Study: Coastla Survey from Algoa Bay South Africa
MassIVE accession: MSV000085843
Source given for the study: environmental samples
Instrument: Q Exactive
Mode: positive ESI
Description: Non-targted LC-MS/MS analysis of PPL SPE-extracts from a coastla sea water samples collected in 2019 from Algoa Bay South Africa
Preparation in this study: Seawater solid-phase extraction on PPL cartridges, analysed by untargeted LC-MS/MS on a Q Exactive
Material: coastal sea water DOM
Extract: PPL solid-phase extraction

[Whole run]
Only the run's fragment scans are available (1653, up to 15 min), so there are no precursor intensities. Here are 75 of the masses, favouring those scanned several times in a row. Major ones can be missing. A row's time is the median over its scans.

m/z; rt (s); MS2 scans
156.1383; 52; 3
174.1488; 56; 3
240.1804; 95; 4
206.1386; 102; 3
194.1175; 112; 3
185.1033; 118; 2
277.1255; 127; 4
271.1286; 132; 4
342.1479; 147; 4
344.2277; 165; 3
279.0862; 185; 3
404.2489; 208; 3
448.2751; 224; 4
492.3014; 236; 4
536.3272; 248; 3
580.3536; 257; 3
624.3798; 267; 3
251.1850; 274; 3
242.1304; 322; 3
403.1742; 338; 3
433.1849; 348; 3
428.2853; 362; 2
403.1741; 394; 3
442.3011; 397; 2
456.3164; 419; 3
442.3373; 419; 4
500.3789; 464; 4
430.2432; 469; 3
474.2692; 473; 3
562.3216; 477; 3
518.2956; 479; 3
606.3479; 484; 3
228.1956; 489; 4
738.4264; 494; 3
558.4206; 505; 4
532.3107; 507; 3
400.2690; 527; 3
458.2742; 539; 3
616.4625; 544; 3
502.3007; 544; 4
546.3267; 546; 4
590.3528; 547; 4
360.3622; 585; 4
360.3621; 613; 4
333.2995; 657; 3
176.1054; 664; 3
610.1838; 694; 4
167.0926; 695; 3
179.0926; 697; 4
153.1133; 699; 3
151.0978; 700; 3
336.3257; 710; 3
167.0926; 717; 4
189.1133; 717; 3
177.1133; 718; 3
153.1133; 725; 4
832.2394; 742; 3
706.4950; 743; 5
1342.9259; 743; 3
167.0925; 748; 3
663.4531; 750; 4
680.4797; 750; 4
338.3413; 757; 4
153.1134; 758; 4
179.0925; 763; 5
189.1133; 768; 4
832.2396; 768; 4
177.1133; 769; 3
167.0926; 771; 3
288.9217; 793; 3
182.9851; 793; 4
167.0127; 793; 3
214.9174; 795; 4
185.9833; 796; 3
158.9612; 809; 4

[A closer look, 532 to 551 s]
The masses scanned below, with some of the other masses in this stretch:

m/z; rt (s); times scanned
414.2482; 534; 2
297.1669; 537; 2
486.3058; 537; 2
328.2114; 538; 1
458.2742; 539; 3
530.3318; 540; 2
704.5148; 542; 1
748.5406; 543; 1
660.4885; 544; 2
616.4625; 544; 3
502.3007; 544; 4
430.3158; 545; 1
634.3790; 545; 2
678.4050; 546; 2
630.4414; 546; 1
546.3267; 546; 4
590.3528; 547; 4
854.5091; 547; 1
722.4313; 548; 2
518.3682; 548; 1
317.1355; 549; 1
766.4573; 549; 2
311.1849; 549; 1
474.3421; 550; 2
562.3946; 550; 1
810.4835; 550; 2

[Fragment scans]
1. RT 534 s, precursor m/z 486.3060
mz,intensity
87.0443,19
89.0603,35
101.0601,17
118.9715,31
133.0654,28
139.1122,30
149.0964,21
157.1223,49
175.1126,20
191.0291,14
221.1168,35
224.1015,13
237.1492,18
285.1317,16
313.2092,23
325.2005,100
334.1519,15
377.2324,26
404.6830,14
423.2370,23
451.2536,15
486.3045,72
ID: Best ion formula, uncertain: C25H44NO8+.
Fragment ions: 87.0443: C4H7O2+ | 89.0603: C4H9O2+ | 101.0601: C5H9O2+ | 133.0654: C9H9O+ | 139.1122: C9H15O+ | 149.0964: C10H13O+ | 157.1223: C9H17O2+ | 175.1126: C12H15O+ | 221.1168: C13H17O3+ | 237.1492: C14H21O3+ | 377.2324: C22H33O5+ | 486.3045: C25H44NO8+ (precursor)

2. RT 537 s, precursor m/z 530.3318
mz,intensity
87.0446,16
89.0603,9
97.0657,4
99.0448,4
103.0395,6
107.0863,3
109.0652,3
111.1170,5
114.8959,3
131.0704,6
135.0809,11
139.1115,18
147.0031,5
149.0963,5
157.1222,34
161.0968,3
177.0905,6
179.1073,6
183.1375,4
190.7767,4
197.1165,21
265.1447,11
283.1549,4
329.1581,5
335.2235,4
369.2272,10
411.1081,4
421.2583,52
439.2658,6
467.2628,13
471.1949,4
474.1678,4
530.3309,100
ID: Low-mass fragments fit 157.1222 C9H17O2+, 149.0963 C10H13O+, 139.1115 C9H15O+, 135.0809 C9H11O+, 131.0704 C6H11O3+, 111.1170 C8H15+, 109.0652 C7H9O+, 103.0395 C4H7O3+, 89.0603 C4H9O2+, 87.0446 C4H7O2+.

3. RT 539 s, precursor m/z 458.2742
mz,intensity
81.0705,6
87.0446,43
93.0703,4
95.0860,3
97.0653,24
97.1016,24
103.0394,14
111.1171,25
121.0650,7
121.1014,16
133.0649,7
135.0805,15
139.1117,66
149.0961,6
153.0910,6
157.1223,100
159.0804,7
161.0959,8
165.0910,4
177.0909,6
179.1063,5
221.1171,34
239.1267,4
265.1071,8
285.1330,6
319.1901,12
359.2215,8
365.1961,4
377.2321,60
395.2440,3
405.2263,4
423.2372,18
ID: Likely formula C23H36O8 ([M+NH4]+, ion C23H40NO8+).
Fragment ions: 81.0705: C6H9+ | 87.0446: C4H7O2+ | 97.0653: C6H9O+ | 97.1016: C7H13+ | 103.0394: C4H7O3+ | 111.1171: C8H15+ | 121.0650: C8H9O+ | 121.1014: C9H13+ | 133.0649: C9H9O+ | 135.0805: C9H11O+ | 139.1117: C9H15O+ | 149.0961: C10H13O+ | 153.0910: C9H13O2+ | 157.1223: C9H17O2+ | 159.0804: C11H11O+ | 161.0959: C11H13O+ | 177.0909: C11H13O2+ | 179.1063: C11H15O2+ | 221.1171: C13H17O3+ | 285.1330: C14H21O6+ (C9H19NO2 lost) | 359.2215: C22H31O4+ | 377.2321: C22H33O5+

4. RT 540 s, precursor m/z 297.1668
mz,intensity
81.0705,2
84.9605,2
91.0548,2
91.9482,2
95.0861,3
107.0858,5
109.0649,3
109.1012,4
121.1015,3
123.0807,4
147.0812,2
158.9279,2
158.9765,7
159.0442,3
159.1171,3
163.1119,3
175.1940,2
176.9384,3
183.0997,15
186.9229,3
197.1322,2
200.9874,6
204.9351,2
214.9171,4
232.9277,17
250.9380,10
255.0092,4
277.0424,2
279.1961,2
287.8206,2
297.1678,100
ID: Best ion formula, uncertain: C14H26NaO5+. The call may need more than this one scan.

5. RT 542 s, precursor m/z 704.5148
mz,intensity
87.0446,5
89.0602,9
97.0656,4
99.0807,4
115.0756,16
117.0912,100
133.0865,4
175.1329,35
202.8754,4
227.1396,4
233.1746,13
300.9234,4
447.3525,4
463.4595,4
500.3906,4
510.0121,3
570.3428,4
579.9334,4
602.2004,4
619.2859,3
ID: Best ion formula, uncertain: C34H74NO13+. The call may need more than this one scan.
Fragment ions: 87.0446: C4H7O2+ | 89.0602: C4H9O2+ | 115.0756: C6H11O2+ | 117.0912: C6H13O2+ | 133.0865: C6H13O3+ | 175.1329: C9H19O3+ | 233.1746: C12H25O4+
Chance of each structure for C34H70O13 [M+NH4]+: CCCCCCCCCCOCCOCCOCCOCCOCCOCCOCCOCCOCCOCCOCCOCCO, p=34% | not listed, p=66%

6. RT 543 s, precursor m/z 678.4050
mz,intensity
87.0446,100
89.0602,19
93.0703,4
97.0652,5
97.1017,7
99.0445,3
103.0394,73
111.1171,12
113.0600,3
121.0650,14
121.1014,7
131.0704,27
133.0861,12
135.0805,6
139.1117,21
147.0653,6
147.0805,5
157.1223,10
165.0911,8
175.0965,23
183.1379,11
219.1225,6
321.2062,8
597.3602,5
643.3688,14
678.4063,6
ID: Likely formula C33H56O13 ([M+NH4]+, ion C33H60NO13+).
Fragment ions: 87.0446: C4H7O2+ | 89.0602: C4H9O2+ | 93.0703: C7H9+ | 97.0652: C6H9O+ | 97.1017: C7H13+ | 103.0394: C4H7O3+ | 111.1171: C8H15+ | 121.0650: C8H9O+ | 121.1014: C9H13+ | 131.0704: C6H11O3+ | 133.0861: C6H13O3+ | 135.0805: C9H11O+ | 139.1117: C9H15O+ | 147.0653: C6H11O4+ | 147.0805: C10H11O+ | 157.1223: C9H17O2+ | 165.0911: C10H13O2+ | 175.0965: C8H15O4+ | 183.1379: C11H19O2+ | 219.1225: C10H19O5+ | 321.2062: C19H29O4+ | 643.3688: C33H55O12+ (H2O + NH3 lost) | 678.4063: C33H60NO13+ (precursor)

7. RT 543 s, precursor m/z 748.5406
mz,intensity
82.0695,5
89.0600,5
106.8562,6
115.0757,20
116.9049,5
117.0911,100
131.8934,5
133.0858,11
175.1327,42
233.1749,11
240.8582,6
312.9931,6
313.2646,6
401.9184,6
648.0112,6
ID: Likely formula C36H74O14 ([M+NH4]+, ion C36H78NO14+).
Fragment ions: 89.0600: C4H9O2+ | 115.0757: C6H11O2+ | 117.0911: C6H13O2+ | 133.0858: C6H13O3+ | 175.1327: C9H19O3+ | 233.1749: C12H25O4+
Chance of each structure for C36H74O14 [M+NH4]+: CC(CO)OCC(C)OCC(C)OCC(C)OCC(C)OCC(C)OCC(C)OCC(C)OCC(C)OCC(C)OCCOCCOCCO (in silico), p=10% | OCCCOCCCOCCCOCCCOCC(COCCCOCCCOCCCOCCCO)OCCCOCCCOCCCO, p=6% | CC(O)COC(C)COC(C)COC(C)COC(C)COC(C)COC(C)COC(C)COC(C)COC(C)COC(C)COC(CO)CO (in silico), p=3% | not listed, p=81%

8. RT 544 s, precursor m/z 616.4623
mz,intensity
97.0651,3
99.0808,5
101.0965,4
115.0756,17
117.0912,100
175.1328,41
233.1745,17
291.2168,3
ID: [M+NH4]+ of C30H62O11: PPG (10), CC(O)COC(C)COC(C)COC(C)COC(C)COC(C)COC(C)COC(C)COC(C)COC(C)CO, or an isomer much like it.
Fragment ions: 99.0808: C6H11O+ | 101.0965: C6H13O+ | 115.0756: C6H11O2+ | 117.0912: C6H13O2+ | 175.1328: C9H19O3+ | 233.1745: C12H25O4+
Chance of each structure for C30H62O11 [M+NH4]+: PPG (10), CC(O)COC(C)COC(C)COC(C)COC(C)COC(C)COC(C)COC(C)COC(C)COC(C)CO, p=48% | CC(O)COC(C)COC(C)COC(C)COC(C)COCC(C)OCC(C)OCC(C)OCC(C)OCC(C)O, p=10% | not listed, p=42%

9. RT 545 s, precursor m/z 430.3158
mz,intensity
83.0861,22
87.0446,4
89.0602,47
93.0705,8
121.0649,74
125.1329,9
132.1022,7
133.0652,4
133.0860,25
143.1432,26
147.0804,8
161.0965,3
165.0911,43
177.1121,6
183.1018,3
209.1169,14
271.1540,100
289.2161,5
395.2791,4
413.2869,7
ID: The ion is C23H44NO6+.
Fragment ions: 83.0861: C6H11+ | 87.0446: C4H7O2+ | 93.0705: C7H9+ | 121.0649: C8H9O+ | 125.1329: C9H17+ | 133.0652: C9H9O+ | 143.1432: C9H19O+ | 147.0804: C10H11O+ | 165.0911: C10H13O2+ | 209.1169: C12H17O3+ | 271.1540: C14H23O5+ (C9H21NO lost) | 395.2791: C23H39O5+ (H2O + NH3 lost)

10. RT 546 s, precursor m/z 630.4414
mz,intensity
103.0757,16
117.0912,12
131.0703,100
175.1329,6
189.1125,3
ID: Likely formula C30H60O12 ([M+NH4]+, ion C30H64NO12+).
Fragment ions: 103.0757: C5H11O2+ | 117.0912: C6H13O2+ | 131.0703: C6H11O3+ | 175.1329: C9H19O3+
Chance of each structure for C30H60O12 [M+NH4]+: CC(O)COC(C)COC(C)COC(C)COC(C)COC(C)COC(C)COC(C)COC(C)COC(C)C(=O)O (in silico), p=9% | CC(O)COC(C)COC(C)COC(C)COC(C)COC(C)COC(C)COC(C)COC(C)COCCC(=O)O, p=6% | not listed, p=85%

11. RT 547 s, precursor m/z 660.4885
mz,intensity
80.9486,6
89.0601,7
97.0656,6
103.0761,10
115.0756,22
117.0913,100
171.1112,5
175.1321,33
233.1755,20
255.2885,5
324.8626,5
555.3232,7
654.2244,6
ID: Likely formula C32H66O12 ([M+NH4]+, ion C32H70NO12+). A better scan would help confirm this.
Fragment ions: 89.0601: C4H9O2+ | 97.0656: C6H9O+ | 103.0761: C5H11O2+ | 115.0756: C6H11O2+ | 117.0913: C6H13O2+ | 233.1755: C12H25O4+

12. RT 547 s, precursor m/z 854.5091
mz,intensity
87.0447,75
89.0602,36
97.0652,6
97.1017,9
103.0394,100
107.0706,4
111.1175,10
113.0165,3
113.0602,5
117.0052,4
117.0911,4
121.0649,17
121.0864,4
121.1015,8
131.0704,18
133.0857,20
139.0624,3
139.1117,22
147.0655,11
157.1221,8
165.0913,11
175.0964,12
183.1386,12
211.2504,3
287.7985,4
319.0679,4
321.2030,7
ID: Low-mass fragments fit 165.0913 C10H13O2+, 147.0655 C6H11O4+, 139.1117 C9H15O+, 131.0704 C6H11O3+, 121.1015 C9H13+, 121.0649 C8H9O+, 111.1175 C8H15+, 103.0394 C4H7O3+, 97.1017 C7H13+, 97.0652 C6H9O+, 89.0602 C4H9O2+, 87.0447 C4H7O2+.

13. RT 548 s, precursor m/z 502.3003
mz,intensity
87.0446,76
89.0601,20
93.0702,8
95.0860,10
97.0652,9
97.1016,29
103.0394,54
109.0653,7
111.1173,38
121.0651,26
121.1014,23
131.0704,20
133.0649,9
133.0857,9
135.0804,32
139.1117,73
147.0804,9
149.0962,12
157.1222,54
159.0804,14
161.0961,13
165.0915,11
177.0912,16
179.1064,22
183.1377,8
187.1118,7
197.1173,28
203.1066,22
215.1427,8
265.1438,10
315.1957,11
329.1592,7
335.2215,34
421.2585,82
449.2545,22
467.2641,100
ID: Likely formula C25H40O9 ([M+NH4]+, ion C25H44NO9+).
Fragment ions: 87.0446: C4H7O2+ | 89.0601: C4H9O2+ | 93.0702: C7H9+ | 95.0860: C7H11+ | 97.0652: C6H9O+ | 97.1016: C7H13+ | 103.0394: C4H7O3+ | 109.0653: C7H9O+ | 111.1173: C8H15+ | 121.0651: C8H9O+ | 121.1014: C9H13+ | 131.0704: C6H11O3+ | 133.0649: C9H9O+ | 133.0857: C6H13O3+ | 135.0804: C9H11O+ | 139.1117: C9H15O+ | 147.0804: C10H11O+ | 149.0962: C10H13O+ | 157.1222: C9H17O2+ | 159.0804: C11H11O+ | 161.0961: C11H13O+ | 165.0915: C10H13O2+ | 177.0912: C11H13O2+ | 179.1064: C11H15O2+ | 183.1377: C11H19O2+ | 187.1118: C13H15O+ | 197.1173: C11H17O3+ | 203.1066: C13H15O2+ | 215.1427: C15H19O+ | 265.1438: C15H21O4+ | 329.1592: C16H25O7+ (C9H19NO2 lost) | 335.2215: C20H31O4+ (C5H13NO5 lost) | 421.2585: C24H37O6+ | 449.2545: C25H37O7+ (2 H2O + NH3 lost) | 467.2641: C25H39O8+ (H2O + NH3 lost)

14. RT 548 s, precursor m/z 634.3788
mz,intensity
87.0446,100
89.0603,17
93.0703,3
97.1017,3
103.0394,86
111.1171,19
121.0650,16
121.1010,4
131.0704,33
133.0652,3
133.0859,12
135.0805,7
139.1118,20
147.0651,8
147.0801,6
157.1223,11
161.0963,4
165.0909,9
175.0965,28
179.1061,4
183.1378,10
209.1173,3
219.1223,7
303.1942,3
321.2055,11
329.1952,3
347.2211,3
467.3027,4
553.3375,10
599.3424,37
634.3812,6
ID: Likely formula C31H52O12 ([M+NH4]+, ion C31H56NO12+).
Fragment ions: 87.0446: C4H7O2+ | 89.0603: C4H9O2+ | 103.0394: C4H7O3+ | 111.1171: C8H15+ | 121.0650: C8H9O+ | 121.1010: C9H13+ | 131.0704: C6H11O3+ | 133.0859: C6H13O3+ | 135.0805: C9H11O+ | 139.1118: C9H15O+ | 147.0651: C6H11O4+ | 147.0801: C10H11O+ | 157.1223: C9H17O2+ | 165.0909: C10H13O2+ | 175.0965: C8H15O4+ | 179.1061: C11H15O2+ | 183.1378: C11H19O2+ | 219.1223: C10H19O5+ | 553.3375: C30H49O9+ | 599.3424: C31H51O11+ (H2O + NH3 lost) | 634.3812: C31H56NO12+ (precursor)

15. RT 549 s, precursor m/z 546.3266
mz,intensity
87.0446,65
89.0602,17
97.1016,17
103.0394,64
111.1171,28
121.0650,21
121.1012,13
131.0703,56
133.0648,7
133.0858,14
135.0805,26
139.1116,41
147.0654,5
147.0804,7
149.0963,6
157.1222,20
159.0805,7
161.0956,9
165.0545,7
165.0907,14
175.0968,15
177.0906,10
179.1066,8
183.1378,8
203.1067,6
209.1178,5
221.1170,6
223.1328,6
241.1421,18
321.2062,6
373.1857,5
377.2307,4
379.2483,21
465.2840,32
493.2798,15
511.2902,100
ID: Likely formula C27H44O10 ([M+NH4]+, ion C27H48NO10+).
Fragment ions: 87.0446: C4H7O2+ | 89.0602: C4H9O2+ | 97.1016: C7H13+ | 103.0394: C4H7O3+ | 111.1171: C8H15+ | 121.0650: C8H9O+ | 121.1012: C9H13+ | 131.0703: C6H11O3+ | 133.0648: C9H9O+ | 133.0858: C6H13O3+ | 135.0805: C9H11O+ | 139.1116: C9H15O+ | 147.0654: C6H11O4+ | 147.0804: C10H11O+ | 149.0963: C10H13O+ | 157.1222: C9H17O2+ | 159.0805: C11H11O+ | 161.0956: C11H13O+ | 165.0545: C9H9O3+ | 165.0907: C10H13O2+ | 175.0968: C8H15O4+ | 177.0906: C11H13O2+ | 179.1066: C11H15O2+ | 183.1378: C11H19O2+ | 203.1067: C13H15O2+ | 209.1178: C12H17O3+ | 221.1170: C13H17O3+ | 223.1328: C13H19O3+ | 321.2062: C19H29O4+ | 373.1857: C18H29O8+ (C9H19NO2 lost) | 379.2483: C22H35O5+ (C5H13NO5 lost) | 493.2798: C27H41O8+ (2 H2O + NH3 lost) | 511.2902: C27H43O9+ (H2O + NH3 lost)

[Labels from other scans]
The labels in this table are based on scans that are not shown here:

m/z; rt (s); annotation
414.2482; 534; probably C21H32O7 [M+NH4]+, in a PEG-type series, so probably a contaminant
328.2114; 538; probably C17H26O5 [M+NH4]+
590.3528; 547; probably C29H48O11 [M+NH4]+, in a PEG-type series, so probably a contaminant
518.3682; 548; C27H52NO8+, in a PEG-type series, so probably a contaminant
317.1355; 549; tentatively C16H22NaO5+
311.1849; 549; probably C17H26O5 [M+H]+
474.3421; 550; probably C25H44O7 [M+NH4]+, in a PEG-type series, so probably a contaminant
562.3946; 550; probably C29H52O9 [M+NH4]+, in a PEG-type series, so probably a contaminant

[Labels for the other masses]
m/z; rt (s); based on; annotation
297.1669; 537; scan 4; tentatively C14H26NaO5+
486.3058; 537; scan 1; tentatively C25H44NO8+
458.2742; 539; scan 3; probably C23H36O8 [M+NH4]+, in a PEG-type series, so probably a contaminant
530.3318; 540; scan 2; unknown
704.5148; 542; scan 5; tentatively C34H74NO13+
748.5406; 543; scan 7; probably C36H74O14 [M+NH4]+
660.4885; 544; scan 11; probably C32H66O12 [M+NH4]+
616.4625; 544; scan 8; PPG (10) or an isomer, C30H62O11 [M+NH4]+, usually a lab contaminant
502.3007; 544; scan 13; probably C25H40O9 [M+NH4]+, in a PEG-type series, so probably a contaminant
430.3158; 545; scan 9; C23H44NO6+, in a PEG-type series, so probably a contaminant
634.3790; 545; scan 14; probably C31H52O12 [M+NH4]+, in a PEG-type series, so probably a contaminant
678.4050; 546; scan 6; probably C33H56O13 [M+NH4]+, in a PEG-type series, so probably a contaminant
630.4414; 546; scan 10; probably C30H60O12 [M+NH4]+
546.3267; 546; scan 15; probably C27H44O10 [M+NH4]+, in a PEG-type series, so probably a contaminant
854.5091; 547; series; probably an ethoxylated polymer, one of a series 44.026 Da apart in neutral mass
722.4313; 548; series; probably an ethoxylated polymer, one of a series 44.026 Da apart in neutral mass
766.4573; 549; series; probably an ethoxylated polymer, one of a series 44.026 Da apart in neutral mass
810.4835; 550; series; probably an ethoxylated polymer, one of a series 44.026 Da apart in neutral mass